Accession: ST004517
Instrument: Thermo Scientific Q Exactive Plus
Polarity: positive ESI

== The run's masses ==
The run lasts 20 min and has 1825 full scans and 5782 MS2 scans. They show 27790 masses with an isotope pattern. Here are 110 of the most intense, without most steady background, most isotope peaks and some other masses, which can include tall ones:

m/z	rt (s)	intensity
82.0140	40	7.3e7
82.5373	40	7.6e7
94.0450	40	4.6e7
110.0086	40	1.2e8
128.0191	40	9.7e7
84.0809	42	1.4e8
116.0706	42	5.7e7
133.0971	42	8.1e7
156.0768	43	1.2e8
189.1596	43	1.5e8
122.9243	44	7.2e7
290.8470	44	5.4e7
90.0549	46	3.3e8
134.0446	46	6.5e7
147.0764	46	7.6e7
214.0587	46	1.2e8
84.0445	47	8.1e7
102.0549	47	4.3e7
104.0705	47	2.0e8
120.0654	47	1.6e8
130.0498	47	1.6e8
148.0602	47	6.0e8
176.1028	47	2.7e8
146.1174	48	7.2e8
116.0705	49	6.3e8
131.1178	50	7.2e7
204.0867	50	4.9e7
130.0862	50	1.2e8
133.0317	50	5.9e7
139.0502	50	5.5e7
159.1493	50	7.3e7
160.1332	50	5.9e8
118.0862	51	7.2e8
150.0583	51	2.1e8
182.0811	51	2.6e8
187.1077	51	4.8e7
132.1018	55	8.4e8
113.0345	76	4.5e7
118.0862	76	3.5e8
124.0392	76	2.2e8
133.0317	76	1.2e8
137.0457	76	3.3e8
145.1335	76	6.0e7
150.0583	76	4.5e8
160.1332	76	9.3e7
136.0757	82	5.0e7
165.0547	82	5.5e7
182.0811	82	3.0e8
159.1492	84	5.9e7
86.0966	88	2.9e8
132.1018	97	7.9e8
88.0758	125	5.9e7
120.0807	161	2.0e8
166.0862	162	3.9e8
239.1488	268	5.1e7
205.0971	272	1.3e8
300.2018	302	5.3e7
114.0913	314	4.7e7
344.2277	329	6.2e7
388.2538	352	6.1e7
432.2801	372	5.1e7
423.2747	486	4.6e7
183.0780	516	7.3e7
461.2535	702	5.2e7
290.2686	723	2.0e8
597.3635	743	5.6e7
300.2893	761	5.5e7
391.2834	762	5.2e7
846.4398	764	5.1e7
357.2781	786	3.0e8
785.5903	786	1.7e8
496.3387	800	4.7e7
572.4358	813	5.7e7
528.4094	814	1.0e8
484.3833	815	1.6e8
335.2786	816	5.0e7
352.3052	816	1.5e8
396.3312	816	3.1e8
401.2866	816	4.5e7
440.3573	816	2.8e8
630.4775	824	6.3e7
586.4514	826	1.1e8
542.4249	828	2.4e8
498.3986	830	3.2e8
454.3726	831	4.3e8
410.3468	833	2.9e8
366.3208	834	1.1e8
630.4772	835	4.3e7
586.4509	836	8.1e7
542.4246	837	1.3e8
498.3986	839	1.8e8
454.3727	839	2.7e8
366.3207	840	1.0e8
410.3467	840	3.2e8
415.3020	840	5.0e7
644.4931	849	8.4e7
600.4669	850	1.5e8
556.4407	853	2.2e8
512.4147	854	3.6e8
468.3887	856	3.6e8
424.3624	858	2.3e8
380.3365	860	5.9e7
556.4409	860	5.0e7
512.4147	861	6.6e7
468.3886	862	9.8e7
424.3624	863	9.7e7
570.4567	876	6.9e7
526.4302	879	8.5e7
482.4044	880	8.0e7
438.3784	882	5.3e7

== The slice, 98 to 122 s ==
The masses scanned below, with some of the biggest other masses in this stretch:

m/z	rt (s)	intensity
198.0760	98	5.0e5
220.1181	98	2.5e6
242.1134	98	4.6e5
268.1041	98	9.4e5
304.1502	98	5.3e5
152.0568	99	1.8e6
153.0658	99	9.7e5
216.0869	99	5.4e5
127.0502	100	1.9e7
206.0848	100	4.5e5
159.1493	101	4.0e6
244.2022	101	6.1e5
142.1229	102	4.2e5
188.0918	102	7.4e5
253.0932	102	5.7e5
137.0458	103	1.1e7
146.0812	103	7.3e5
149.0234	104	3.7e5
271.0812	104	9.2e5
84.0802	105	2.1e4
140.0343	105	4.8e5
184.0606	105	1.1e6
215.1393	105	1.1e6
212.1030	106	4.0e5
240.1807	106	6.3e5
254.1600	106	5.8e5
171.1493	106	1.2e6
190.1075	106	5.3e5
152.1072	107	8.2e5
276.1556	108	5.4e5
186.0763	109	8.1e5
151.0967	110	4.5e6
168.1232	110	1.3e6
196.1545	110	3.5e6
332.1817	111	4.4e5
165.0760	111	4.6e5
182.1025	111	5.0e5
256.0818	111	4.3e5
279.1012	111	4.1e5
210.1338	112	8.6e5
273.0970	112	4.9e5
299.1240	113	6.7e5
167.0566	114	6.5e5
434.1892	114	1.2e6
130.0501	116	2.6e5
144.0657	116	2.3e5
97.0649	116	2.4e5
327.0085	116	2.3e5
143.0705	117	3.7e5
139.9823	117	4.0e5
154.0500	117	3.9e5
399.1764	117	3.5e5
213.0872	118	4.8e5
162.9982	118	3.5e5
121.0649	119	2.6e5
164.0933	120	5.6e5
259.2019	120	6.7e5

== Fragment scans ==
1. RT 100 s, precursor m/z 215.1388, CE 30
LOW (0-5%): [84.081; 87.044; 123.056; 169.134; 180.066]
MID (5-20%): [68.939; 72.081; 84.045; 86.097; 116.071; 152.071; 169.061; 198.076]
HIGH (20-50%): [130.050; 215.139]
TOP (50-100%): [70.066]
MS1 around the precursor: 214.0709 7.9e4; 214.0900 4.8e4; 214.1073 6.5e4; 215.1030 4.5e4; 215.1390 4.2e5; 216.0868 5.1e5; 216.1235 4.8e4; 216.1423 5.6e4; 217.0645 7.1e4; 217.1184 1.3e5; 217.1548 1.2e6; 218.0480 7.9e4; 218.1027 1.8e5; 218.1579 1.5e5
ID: Tentative: H-Pro-Val-OH (C10H18N2O3, [M+H]+), CC(C)C(NC(=O)C1CCCN1)C(=O)O, or a close isomer. Belongs to Organic acids and derivatives > Carboxylic acids and derivatives.
Assigned peaks: 70.066: C4H8N+ (loss of C6H11NO3); 72.081: C4H10N+ (loss of C6H9NO3); 84.045: C4H6NO+ (loss of C6H13NO2); 84.081: C5H10N+ (loss of C5H9NO3); 86.097: C5H12N+ (loss of C5H7NO3); 116.071: C5H10NO2+ (loss of C5H9NO); 169.134: C9H17N2O+ (loss of CH2O2); 215.139: C10H19N2O3+ precursor

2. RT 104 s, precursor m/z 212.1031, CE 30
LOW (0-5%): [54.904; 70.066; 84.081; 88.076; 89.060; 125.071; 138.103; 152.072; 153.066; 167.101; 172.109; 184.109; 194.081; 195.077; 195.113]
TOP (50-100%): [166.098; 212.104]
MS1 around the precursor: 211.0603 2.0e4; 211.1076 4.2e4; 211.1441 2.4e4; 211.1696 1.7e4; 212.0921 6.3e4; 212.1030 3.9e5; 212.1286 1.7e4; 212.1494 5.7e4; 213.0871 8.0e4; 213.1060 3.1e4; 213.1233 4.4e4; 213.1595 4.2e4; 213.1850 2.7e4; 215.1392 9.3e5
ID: Ion formula C9H14N3O3+; adduct and structure open. Confidence 1.00. Likely class: Carboxylic acids and derivatives.
Assigned peaks: 70.066: C4H8N+ (loss of C5H6N2O3); 84.081: C5H10N+ (loss of C4H4N2O3); 125.071: C6H9N2O+ (loss of C3H5NO2); 138.103: C7H12N3+ (loss of C2H2O3); 166.098: C8H12N3O+ (loss of CH2O2); 184.109: C8H14N3O2+ (loss of CO); 195.077: C9H11N2O3+ (loss of NH3); 212.104: C9H14N3O3+ precursor

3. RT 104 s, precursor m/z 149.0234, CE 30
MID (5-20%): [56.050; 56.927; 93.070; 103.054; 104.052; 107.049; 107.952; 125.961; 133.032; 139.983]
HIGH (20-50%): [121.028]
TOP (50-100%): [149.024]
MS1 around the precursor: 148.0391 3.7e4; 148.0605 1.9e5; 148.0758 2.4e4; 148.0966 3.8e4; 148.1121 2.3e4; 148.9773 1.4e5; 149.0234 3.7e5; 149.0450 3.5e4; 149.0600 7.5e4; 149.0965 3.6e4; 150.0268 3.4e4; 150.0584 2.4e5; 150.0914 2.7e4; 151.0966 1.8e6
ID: Tentative composition C8H5O3+.

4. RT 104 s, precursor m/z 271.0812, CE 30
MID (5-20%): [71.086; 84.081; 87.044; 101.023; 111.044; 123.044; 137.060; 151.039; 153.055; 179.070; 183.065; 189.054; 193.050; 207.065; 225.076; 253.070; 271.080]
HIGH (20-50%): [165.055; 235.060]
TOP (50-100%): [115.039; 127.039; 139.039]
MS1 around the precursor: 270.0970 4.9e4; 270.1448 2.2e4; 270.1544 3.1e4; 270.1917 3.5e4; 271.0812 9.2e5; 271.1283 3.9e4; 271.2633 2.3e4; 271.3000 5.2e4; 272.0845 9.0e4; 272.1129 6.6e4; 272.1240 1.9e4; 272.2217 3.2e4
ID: Ion formula C12H15O7+; adduct and structure open. Confidence 0.99.
Assigned peaks: 71.086: C5H11+ (loss of C7H4O7); 87.044: C4H7O2+ (loss of C8H8O5); 101.023: C4H5O3+ (loss of C8H10O4); 111.044: C6H7O2+ (loss of C6H8O5); 115.039: C5H7O3+ (loss of C7H8O4); 123.044: C7H7O2+ (loss of C5H8O5); 127.039: C6H7O3+ (loss of C6H8O4); 137.060: C8H9O2+ (loss of C4H6O5); 139.039: C7H7O3+ (loss of C5H8O4); 151.039: C8H7O3+ (loss of C4H8O4); 153.055: C8H9O3+ (loss of C4H6O4); 165.055: C9H9O3+ (loss of C3H6O4); 179.070: C10H11O3+ (loss of C2H4O4); 183.065: C9H11O4+ (loss of C3H4O3); 189.054: C11H9O3+; 193.050: C10H9O4+ (loss of C2H6O3); 207.065: C11H11O4+ (loss of CH2O2 + H2O); 225.076: C11H13O5+ (loss of CH2O2); 235.060: C12H11O5+ (loss of 2 H2O); 253.070: C12H13O6+ (loss of H2O); 271.080: C12H15O7+ precursor

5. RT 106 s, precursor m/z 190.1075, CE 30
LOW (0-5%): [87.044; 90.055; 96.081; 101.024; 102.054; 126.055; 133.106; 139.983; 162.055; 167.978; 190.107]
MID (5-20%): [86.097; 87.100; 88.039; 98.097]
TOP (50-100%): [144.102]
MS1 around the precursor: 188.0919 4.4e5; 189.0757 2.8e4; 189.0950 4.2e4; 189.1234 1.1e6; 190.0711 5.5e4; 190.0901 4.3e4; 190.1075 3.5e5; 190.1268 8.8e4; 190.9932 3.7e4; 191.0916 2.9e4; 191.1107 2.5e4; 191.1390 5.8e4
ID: Ion formula C8H16NO4+; adduct and structure open. Confidence 1.00. Likely class: Carboxylic acids and derivatives.
Assigned peaks: 86.097: C5H12N+ (loss of C3H4O4); 88.039: C3H6NO2+ (loss of C5H10O2); 98.097: C6H12N+ (loss of C2H4O4); 126.055: C6H8NO2+; 144.102: C7H14NO2+ (loss of CH2O2); 190.107: C8H16NO4+ precursor

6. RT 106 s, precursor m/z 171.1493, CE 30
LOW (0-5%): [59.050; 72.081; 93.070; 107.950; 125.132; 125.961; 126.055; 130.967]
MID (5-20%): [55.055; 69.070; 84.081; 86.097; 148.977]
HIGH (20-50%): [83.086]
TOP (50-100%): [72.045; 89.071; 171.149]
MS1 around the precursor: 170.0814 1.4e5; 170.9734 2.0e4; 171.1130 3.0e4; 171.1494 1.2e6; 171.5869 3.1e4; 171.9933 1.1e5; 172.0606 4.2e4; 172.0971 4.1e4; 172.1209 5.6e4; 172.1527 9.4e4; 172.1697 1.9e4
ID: Likely formula C9H18N2O ([M+H]+, ion C9H19N2O+). Confidence 0.88.
Candidates for C9H18N2O [M+H]+, with the chance of each: 27% 3-Cyclohexyl-1,1-dimethylurea, CN(C)C(=O)NC1CCCCC1; 73% none of these
Assigned peaks: 55.055: C4H7+ (loss of C5H12N2O); 69.070: C5H9+ (loss of C4H10N2O); 72.045: C3H6NO+ (loss of C6H13N); 83.086: C6H11+ (loss of C3H8N2O); 84.081: C5H10N+ (loss of C4H9NO); 86.097: C5H12N+ (loss of C4H7NO); 89.071: C3H9N2O+ (loss of C6H10); 171.149: C9H19N2O+ precursor

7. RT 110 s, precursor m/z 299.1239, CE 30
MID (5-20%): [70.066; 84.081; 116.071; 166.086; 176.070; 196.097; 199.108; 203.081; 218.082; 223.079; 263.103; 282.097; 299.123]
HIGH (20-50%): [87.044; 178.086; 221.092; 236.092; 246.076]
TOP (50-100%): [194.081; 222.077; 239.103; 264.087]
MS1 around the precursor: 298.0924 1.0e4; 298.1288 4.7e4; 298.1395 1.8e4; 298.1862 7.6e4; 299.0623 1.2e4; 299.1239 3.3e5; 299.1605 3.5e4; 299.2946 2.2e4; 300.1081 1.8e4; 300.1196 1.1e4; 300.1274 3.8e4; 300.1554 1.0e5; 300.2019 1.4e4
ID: Ion formula C13H19N2O6+; adduct and structure open. Confidence 0.94.
Assigned peaks: 70.066: C4H8N+; 84.081: C5H10N+; 87.044: C4H7O2+; 116.071: C5H10NO2+ (loss of C8H9NO4); 166.086: C9H12NO2+ (loss of C4H7NO4); 176.070: C10H10NO2+ (loss of C3H9NO4); 178.086: C10H12NO2+ (loss of C3H7NO4); 194.081: C10H12NO3+ (loss of C3H7NO3); 196.097: C10H14NO3+ (loss of C3H5NO3); 199.108: C9H15N2O3+ (loss of C4H4O3); 203.081: C11H11N2O2+; 218.082: C12H12NO3+; 221.092: C11H13N2O3+ (loss of C2H6O3); 222.077: C11H12NO4+ (loss of C2H7NO2); 236.092: C12H14NO4+ (loss of CH5NO2); 239.103: C11H15N2O4+ (loss of C2H4O2); 246.076: C13H12NO4+ (loss of 2 H2O + NH3); 263.103: C13H15N2O4+ (loss of 2 H2O); 264.087: C13H14NO5+ (loss of H2O + NH3); 282.097: C13H16NO6+ (loss of NH3); 299.123: C13H19N2O6+ precursor

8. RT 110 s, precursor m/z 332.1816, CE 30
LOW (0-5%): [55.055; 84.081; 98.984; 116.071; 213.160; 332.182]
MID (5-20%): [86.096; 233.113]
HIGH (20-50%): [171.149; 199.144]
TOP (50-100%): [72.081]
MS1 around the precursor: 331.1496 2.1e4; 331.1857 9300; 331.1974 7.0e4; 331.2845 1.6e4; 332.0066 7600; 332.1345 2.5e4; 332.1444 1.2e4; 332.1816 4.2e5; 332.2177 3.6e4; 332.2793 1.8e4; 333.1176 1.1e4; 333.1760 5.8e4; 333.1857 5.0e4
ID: Likely formula C14H25N3O6 ([M+H]+, ion C14H26N3O6+). Confidence 0.99. Likely class: Polypeptides.
Candidates for C14H25N3O6 [M+H]+, with the chance of each: 48% Val-Val-Asp, CC(C)C(N)C(=O)NC(C(=O)NC(CC(=O)O)C(=O)O)C(C)C; 52% none of these
Assigned peaks: 72.081: C4H10N+; 86.096: C5H12N+; 171.149: C9H19N2O+ (loss of C5H7NO5); 199.144: C10H19N2O2+ (loss of C4H7NO4); 233.113: C9H17N2O5+ (loss of C5H9NO); 332.182: C14H26N3O6+ precursor

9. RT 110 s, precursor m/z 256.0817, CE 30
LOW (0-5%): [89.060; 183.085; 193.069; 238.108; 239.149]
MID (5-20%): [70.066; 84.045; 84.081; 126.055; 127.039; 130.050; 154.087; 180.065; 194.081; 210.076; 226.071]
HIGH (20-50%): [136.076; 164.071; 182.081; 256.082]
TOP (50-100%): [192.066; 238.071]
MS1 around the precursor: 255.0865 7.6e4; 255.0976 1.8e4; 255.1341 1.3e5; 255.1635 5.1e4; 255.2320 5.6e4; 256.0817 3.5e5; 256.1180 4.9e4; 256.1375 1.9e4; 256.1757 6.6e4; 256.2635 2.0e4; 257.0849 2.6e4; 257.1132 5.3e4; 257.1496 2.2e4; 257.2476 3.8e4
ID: Ion formula C11H14NO6+; adduct and structure open. Confidence 0.99. Likely class: Carboxylic acids and derivatives.
Assigned peaks: 70.066: C4H8N+ (loss of C7H6O6); 84.045: C4H6NO+ (loss of C7H8O5); 84.081: C5H10N+ (loss of C6H4O6); 89.060: C4H9O2+ (loss of C7H5NO4); 126.055: C6H8NO2+ (loss of C5H6O4); 127.039: C6H7O3+ (loss of C5H7NO3); 130.050: C5H8NO3+ (loss of C6H6O3); 136.076: C8H10NO+ (loss of C3H4O5); 154.087: C8H12NO2+ (loss of C3H2O4); 164.071: C9H10NO2+ (loss of C2H4O4); 180.065: C9H10NO3+ (loss of C2H4O3); 182.081: C9H12NO3+ (loss of C2H2O3); 192.066: C10H10NO3+ (loss of CH2O2 + H2O); 194.081: C10H12NO3+ (loss of CH2O3); 210.076: C10H12NO4+ (loss of CH2O2); 226.071: C10H12NO5+ (loss of CH2O); 238.071: C11H12NO5+ (loss of H2O); 256.082: C11H14NO6+ precursor

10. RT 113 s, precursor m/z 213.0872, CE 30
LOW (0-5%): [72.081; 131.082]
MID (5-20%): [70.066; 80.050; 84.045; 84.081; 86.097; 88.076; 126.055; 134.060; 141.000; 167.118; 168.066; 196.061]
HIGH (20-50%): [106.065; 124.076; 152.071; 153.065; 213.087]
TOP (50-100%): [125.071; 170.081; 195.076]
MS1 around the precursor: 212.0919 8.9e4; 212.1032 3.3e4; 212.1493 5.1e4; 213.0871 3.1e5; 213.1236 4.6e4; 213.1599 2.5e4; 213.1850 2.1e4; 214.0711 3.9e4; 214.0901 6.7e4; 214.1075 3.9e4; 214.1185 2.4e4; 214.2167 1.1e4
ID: Ion formula C9H13N2O4+; adduct and structure open. Confidence 0.99.
Assigned peaks: 70.066: C4H8N+ (loss of C5H5NO4); 72.081: C4H10N+ (loss of C5H3NO4); 80.050: C5H6N+ (loss of C4H7NO4); 84.045: C4H6NO+ (loss of C5H7NO3); 84.081: C5H10N+ (loss of C4H3NO4); 88.076: C4H10NO+ (loss of C5H3NO3); 106.065: C7H8N+ (loss of C2H5NO4); 124.076: C7H10NO+ (loss of C2H3NO3); 125.071: C6H9N2O+ (loss of C3H4O3); 126.055: C6H8NO2+ (loss of C3H5NO2); 131.082: C5H11N2O2+ (loss of C4H2O2); 134.060: C8H8NO+ (loss of CH5NO3); 152.071: C8H10NO2+ (loss of CH3NO2); 153.065: C7H9N2O2+ (loss of C2H4O2); 168.066: C8H10NO3+ (loss of CH3NO); 170.081: C8H12NO3+ (loss of HNCO); 195.076: C9H11N2O3+ (loss of H2O); 196.061: C9H10NO4+ (loss of NH3); 213.087: C9H13N2O4+ precursor

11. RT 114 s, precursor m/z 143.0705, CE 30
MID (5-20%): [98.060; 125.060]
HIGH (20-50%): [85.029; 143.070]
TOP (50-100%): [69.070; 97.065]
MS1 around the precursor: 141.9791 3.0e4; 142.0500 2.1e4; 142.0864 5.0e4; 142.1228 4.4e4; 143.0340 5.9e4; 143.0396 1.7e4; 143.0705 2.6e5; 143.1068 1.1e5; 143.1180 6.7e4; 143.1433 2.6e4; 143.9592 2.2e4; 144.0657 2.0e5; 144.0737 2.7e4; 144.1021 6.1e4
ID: Ion formula C7H11O3+; adduct and structure open. Confidence 0.99.
Assigned peaks: 69.070: C5H9+ (loss of C2H2O3); 85.029: C4H5O2+ (loss of C3H6O); 97.065: C6H9O+ (loss of CH2O2); 125.060: C7H9O2+ (loss of H2O); 143.070: C7H11O3+ precursor

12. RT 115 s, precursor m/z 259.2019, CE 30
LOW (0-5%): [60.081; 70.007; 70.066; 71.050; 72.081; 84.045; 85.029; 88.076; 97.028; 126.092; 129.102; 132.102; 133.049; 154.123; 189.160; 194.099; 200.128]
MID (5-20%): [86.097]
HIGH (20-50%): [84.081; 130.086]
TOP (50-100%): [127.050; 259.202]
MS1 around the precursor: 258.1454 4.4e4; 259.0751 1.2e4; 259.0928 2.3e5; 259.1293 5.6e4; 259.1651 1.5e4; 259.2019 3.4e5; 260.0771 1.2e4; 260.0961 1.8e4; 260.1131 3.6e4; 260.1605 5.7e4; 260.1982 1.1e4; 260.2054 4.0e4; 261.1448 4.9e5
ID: Ion formula C13H27N2O3+; adduct and structure open. Confidence 0.99. Likely class: Carboxylic acids and derivatives.
Assigned peaks: 60.081: C3H10N+ (loss of C10H17NO3); 70.066: C4H8N+ (loss of C9H19NO3); 71.050: C4H7O+ (loss of C9H20N2O2); 84.045: C4H6NO+ (loss of C9H21NO2); 84.081: C5H10N+ (loss of C8H17NO3); 86.097: C5H12N+ (loss of C8H15NO3); 97.028: C5H5O2+; 127.050: C5H7N2O2+; 129.102: C6H13N2O+ (loss of C7H14O2); 130.086: C6H12NO2+ (loss of C7H15NO); 154.123: C9H16NO+ (loss of C4H11NO2); 200.128: C10H18NO3+ (loss of C3H9N); 259.202: C13H27N2O3+ precursor

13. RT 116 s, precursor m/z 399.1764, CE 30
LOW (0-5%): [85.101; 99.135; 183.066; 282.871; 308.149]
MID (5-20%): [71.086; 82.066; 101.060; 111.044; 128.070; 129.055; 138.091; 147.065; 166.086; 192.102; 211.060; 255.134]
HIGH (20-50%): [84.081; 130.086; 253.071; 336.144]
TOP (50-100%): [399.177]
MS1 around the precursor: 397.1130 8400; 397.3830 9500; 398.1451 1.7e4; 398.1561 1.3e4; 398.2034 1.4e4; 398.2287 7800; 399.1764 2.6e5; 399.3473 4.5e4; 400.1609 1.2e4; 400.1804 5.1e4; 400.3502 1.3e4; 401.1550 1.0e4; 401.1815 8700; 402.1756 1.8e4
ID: Tentative composition C18H27N2O8+. Confidence 0.52.
Assigned peaks: 71.086: C5H11+; 82.066: C5H8N+; 84.081: C5H10N+; 85.101: C6H13+; 101.060: C5H9O2+; 111.044: C6H7O2+; 128.070: C6H10NO2+; 129.055: C6H9O3+; 130.086: C6H12NO2+; 138.091: C8H12NO+; 147.065: C6H11O4+; 166.086: C9H12NO2+; 183.066: C9H11O4+; 192.102: C11H14NO2+; 211.060: C10H11O5+ (loss of C8H16N2O3); 253.071: C12H13O6+ (loss of C6H14N2O2); 255.134: C12H19N2O4+ (loss of C6H8O4); 308.149: C16H22NO5+ (loss of C2H5NO3); 336.144: C17H22NO6+ (loss of CH5NO2); 399.177: C18H27N2O8+ precursor

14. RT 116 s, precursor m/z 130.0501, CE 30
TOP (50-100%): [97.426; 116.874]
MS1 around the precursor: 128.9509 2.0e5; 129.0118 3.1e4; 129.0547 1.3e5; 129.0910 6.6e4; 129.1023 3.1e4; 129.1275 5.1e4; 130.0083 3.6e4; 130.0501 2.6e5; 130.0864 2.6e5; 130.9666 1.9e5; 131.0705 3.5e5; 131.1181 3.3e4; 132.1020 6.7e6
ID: Tentative composition C5H8NO3+. A better scan would help confirm this. Much of the strong signal is not assigned to this ion. The spectrum may be mixed.

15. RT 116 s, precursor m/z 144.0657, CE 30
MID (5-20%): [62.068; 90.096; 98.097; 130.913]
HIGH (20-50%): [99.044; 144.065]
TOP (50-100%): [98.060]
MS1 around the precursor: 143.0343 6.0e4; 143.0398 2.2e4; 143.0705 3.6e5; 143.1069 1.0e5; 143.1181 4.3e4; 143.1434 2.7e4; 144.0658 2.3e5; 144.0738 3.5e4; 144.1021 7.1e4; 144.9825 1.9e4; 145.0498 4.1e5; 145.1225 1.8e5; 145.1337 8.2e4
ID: Likely formula C6H9NO3 ([M+H]+, ion C6H10NO3+). Confidence 0.70.
Assigned peaks: 98.060: C5H8NO+ (loss of CH2O2); 99.044: C5H7O2+ (loss of CH3NO); 144.065: C6H10NO3+ precursor

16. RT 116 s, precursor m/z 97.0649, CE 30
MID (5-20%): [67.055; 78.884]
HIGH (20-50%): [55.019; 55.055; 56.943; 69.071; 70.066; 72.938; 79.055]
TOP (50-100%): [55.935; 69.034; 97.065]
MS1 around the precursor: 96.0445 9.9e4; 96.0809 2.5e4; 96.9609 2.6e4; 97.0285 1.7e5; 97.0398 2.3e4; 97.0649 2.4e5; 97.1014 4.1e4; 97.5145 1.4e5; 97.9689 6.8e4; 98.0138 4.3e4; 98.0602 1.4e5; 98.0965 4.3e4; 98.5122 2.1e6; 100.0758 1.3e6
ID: Losses from the precursor: H2O to 79.055, C2H4 to 69.034, C2H2O to 55.055. Fragments with one fitting formula: 79.055 C6H7+, 69.071 C5H9+, 69.034 C4H5O+, 67.055 C5H7+, 55.055 C4H7+, 55.019 C3H3O+. The spectrum may be mixed.

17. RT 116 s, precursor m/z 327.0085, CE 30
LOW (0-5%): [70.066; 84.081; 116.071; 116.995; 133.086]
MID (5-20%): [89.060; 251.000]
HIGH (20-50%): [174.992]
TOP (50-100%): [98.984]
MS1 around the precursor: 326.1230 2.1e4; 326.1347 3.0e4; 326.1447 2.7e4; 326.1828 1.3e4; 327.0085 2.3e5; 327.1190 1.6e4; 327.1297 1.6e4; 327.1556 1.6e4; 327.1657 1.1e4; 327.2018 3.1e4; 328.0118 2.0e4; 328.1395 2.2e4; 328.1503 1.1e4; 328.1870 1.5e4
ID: Tentative composition C9H19Cl3O4P+. Confidence 0.80.
Candidates for C9H18Cl3O4P [M+H]+, with the chance of each: 19% Tris(2-chloropropyl) phosphate, CC(Cl)COP(=O)(OCC(C)Cl)OCC(C)Cl; 17% Tris(1-chloro-2-propyl)phosphate, CC(CCl)OP(=O)(OC(C)CCl)OC(C)CCl; 6% bis(1-chloropropan-2-yl) 2-chloropropyl phosphate, CC(Cl)COP(=O)(OC(C)CCl)OC(C)CCl; 4% 1-chloropropan-2-yl bis(2-chloropropyl) phosphate, CC(Cl)COP(=O)(OCC(C)Cl)OC(C)CCl; 4% Tris(3-chloropropyl) phosphate, O=P(OCCCCl)(OCCCCl)OCCCCl; 50% none of these

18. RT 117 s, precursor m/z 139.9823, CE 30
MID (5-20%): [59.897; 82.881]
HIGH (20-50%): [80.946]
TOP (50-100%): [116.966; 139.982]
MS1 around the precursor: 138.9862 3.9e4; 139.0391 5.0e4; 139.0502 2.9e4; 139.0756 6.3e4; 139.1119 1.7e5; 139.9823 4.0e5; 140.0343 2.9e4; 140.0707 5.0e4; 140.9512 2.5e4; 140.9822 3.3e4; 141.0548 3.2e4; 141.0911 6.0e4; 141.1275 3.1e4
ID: Likely inorganic or metal-containing ion. Confidence 0.65.

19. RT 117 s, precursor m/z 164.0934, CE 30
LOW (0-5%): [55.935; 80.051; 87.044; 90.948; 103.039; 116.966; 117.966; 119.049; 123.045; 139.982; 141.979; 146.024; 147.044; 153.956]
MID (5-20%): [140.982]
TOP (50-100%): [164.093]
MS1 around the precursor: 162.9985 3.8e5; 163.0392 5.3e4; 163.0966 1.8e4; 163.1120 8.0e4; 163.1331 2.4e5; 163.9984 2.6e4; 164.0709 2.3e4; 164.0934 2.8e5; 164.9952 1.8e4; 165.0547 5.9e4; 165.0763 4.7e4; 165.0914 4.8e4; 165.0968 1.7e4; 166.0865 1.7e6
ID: Fragments with one fitting formula: 103.039 C4H7O3+, 87.044 C4H7O2+.

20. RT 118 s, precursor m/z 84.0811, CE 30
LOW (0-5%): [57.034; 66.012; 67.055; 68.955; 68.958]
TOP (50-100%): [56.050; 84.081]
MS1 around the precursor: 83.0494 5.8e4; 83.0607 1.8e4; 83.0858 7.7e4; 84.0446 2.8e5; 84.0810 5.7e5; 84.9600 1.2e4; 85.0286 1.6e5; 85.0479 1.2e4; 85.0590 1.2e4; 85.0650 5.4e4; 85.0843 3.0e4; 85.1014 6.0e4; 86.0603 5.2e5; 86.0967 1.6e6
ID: Ion formula C5H10N+; adduct and structure open. May be an in-source fragment. Confidence 0.91.
Assigned peaks: 56.050: C3H6N+ (loss of C2H4); 67.055: C5H7+ (loss of NH3); 84.081: C5H10N+ precursor

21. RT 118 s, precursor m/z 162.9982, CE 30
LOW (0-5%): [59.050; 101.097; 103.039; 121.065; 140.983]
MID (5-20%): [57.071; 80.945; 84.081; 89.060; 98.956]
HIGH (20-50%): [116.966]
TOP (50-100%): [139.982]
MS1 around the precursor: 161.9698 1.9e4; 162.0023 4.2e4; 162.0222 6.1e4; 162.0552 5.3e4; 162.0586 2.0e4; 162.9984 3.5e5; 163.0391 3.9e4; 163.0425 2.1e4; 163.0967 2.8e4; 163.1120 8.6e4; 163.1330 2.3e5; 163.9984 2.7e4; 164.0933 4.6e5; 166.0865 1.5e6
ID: Likely inorganic or metal-containing ion. Confidence 0.80. The spectrum may be mixed.

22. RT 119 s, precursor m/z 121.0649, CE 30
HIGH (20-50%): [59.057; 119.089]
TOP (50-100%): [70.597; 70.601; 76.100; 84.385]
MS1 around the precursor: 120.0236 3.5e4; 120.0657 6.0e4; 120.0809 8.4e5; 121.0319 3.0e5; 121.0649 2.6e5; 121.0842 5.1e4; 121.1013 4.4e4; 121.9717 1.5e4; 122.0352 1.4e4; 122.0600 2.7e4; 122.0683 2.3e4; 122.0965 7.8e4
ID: Tentative composition C8H9O+. Much of the strong signal is not assigned to this ion. The spectrum may be mixed.

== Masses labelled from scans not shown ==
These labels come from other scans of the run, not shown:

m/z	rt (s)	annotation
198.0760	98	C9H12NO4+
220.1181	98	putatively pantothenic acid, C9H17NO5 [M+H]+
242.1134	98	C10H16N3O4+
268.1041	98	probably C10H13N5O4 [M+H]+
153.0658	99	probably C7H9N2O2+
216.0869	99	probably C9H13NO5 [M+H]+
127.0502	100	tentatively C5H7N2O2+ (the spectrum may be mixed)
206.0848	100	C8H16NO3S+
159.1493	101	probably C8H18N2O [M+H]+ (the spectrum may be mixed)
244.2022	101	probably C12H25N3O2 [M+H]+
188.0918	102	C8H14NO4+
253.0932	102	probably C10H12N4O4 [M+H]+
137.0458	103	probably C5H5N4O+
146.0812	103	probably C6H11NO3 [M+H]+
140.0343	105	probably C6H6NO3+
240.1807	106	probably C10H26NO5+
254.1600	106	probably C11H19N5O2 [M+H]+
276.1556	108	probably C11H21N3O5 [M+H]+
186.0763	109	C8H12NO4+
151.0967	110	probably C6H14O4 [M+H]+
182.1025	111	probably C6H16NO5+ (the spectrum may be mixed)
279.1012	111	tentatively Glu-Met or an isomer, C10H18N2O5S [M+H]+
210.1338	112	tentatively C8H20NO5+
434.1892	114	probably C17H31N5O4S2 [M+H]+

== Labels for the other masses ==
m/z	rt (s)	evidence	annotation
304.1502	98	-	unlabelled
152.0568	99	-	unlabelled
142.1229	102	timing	probably [M+H-NH3]+ of the molecule that gives 159.1493 (C8H18N2O)
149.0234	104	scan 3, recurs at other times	tentatively C8H5O3+ (perhaps background, or a peak's tail)
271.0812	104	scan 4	C12H15O7+
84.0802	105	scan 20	C5H10N+
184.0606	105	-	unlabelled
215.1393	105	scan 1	tentatively H-Pro-Val-OH or an isomer, C10H18N2O3 [M+H]+
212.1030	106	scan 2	C9H14N3O3+
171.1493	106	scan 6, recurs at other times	probably C9H18N2O [M+H]+ (perhaps background, or a peak's tail)
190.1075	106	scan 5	C8H16NO4+
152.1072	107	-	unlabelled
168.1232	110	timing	probably [M+NH4]+ of the molecule that gives 151.0967 (C6H14O4)
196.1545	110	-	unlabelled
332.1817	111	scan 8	probably C14H25N3O6 [M+H]+
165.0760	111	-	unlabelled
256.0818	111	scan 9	C11H14NO6+
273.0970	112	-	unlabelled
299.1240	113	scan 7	C13H19N2O6+
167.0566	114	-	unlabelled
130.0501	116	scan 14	tentatively C5H8NO3+ (the spectrum may be mixed)
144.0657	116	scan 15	probably C6H9NO3 [M+H]+
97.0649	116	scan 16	unlabelled
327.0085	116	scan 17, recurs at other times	tentatively C9H19Cl3O4P+ (perhaps background, or a peak's tail)
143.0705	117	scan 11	C7H11O3+
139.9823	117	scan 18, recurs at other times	probably an inorganic or metal-containing ion (perhaps background, or a peak's tail)
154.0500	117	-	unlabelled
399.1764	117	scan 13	tentatively C18H27N2O8+
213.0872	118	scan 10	C9H13N2O4+
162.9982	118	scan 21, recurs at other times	probably an inorganic or metal-containing ion (perhaps background, or a peak's tail)
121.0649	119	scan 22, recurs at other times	tentatively C8H9O+ (the spectrum may be mixed) (perhaps background, or a peak's tail)
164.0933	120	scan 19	unlabelled
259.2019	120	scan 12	C13H27N2O3+

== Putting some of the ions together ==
- At 101 s, 2 masses probably come from one molecule, C8H18N2O: 159.1493 [M+H]+ and 142.1229 [M+H-NH3]+.
- At 110 s, 2 masses probably come from one molecule, C6H14O4: 151.0967 [M+H]+ and 168.1232 [M+NH4]+.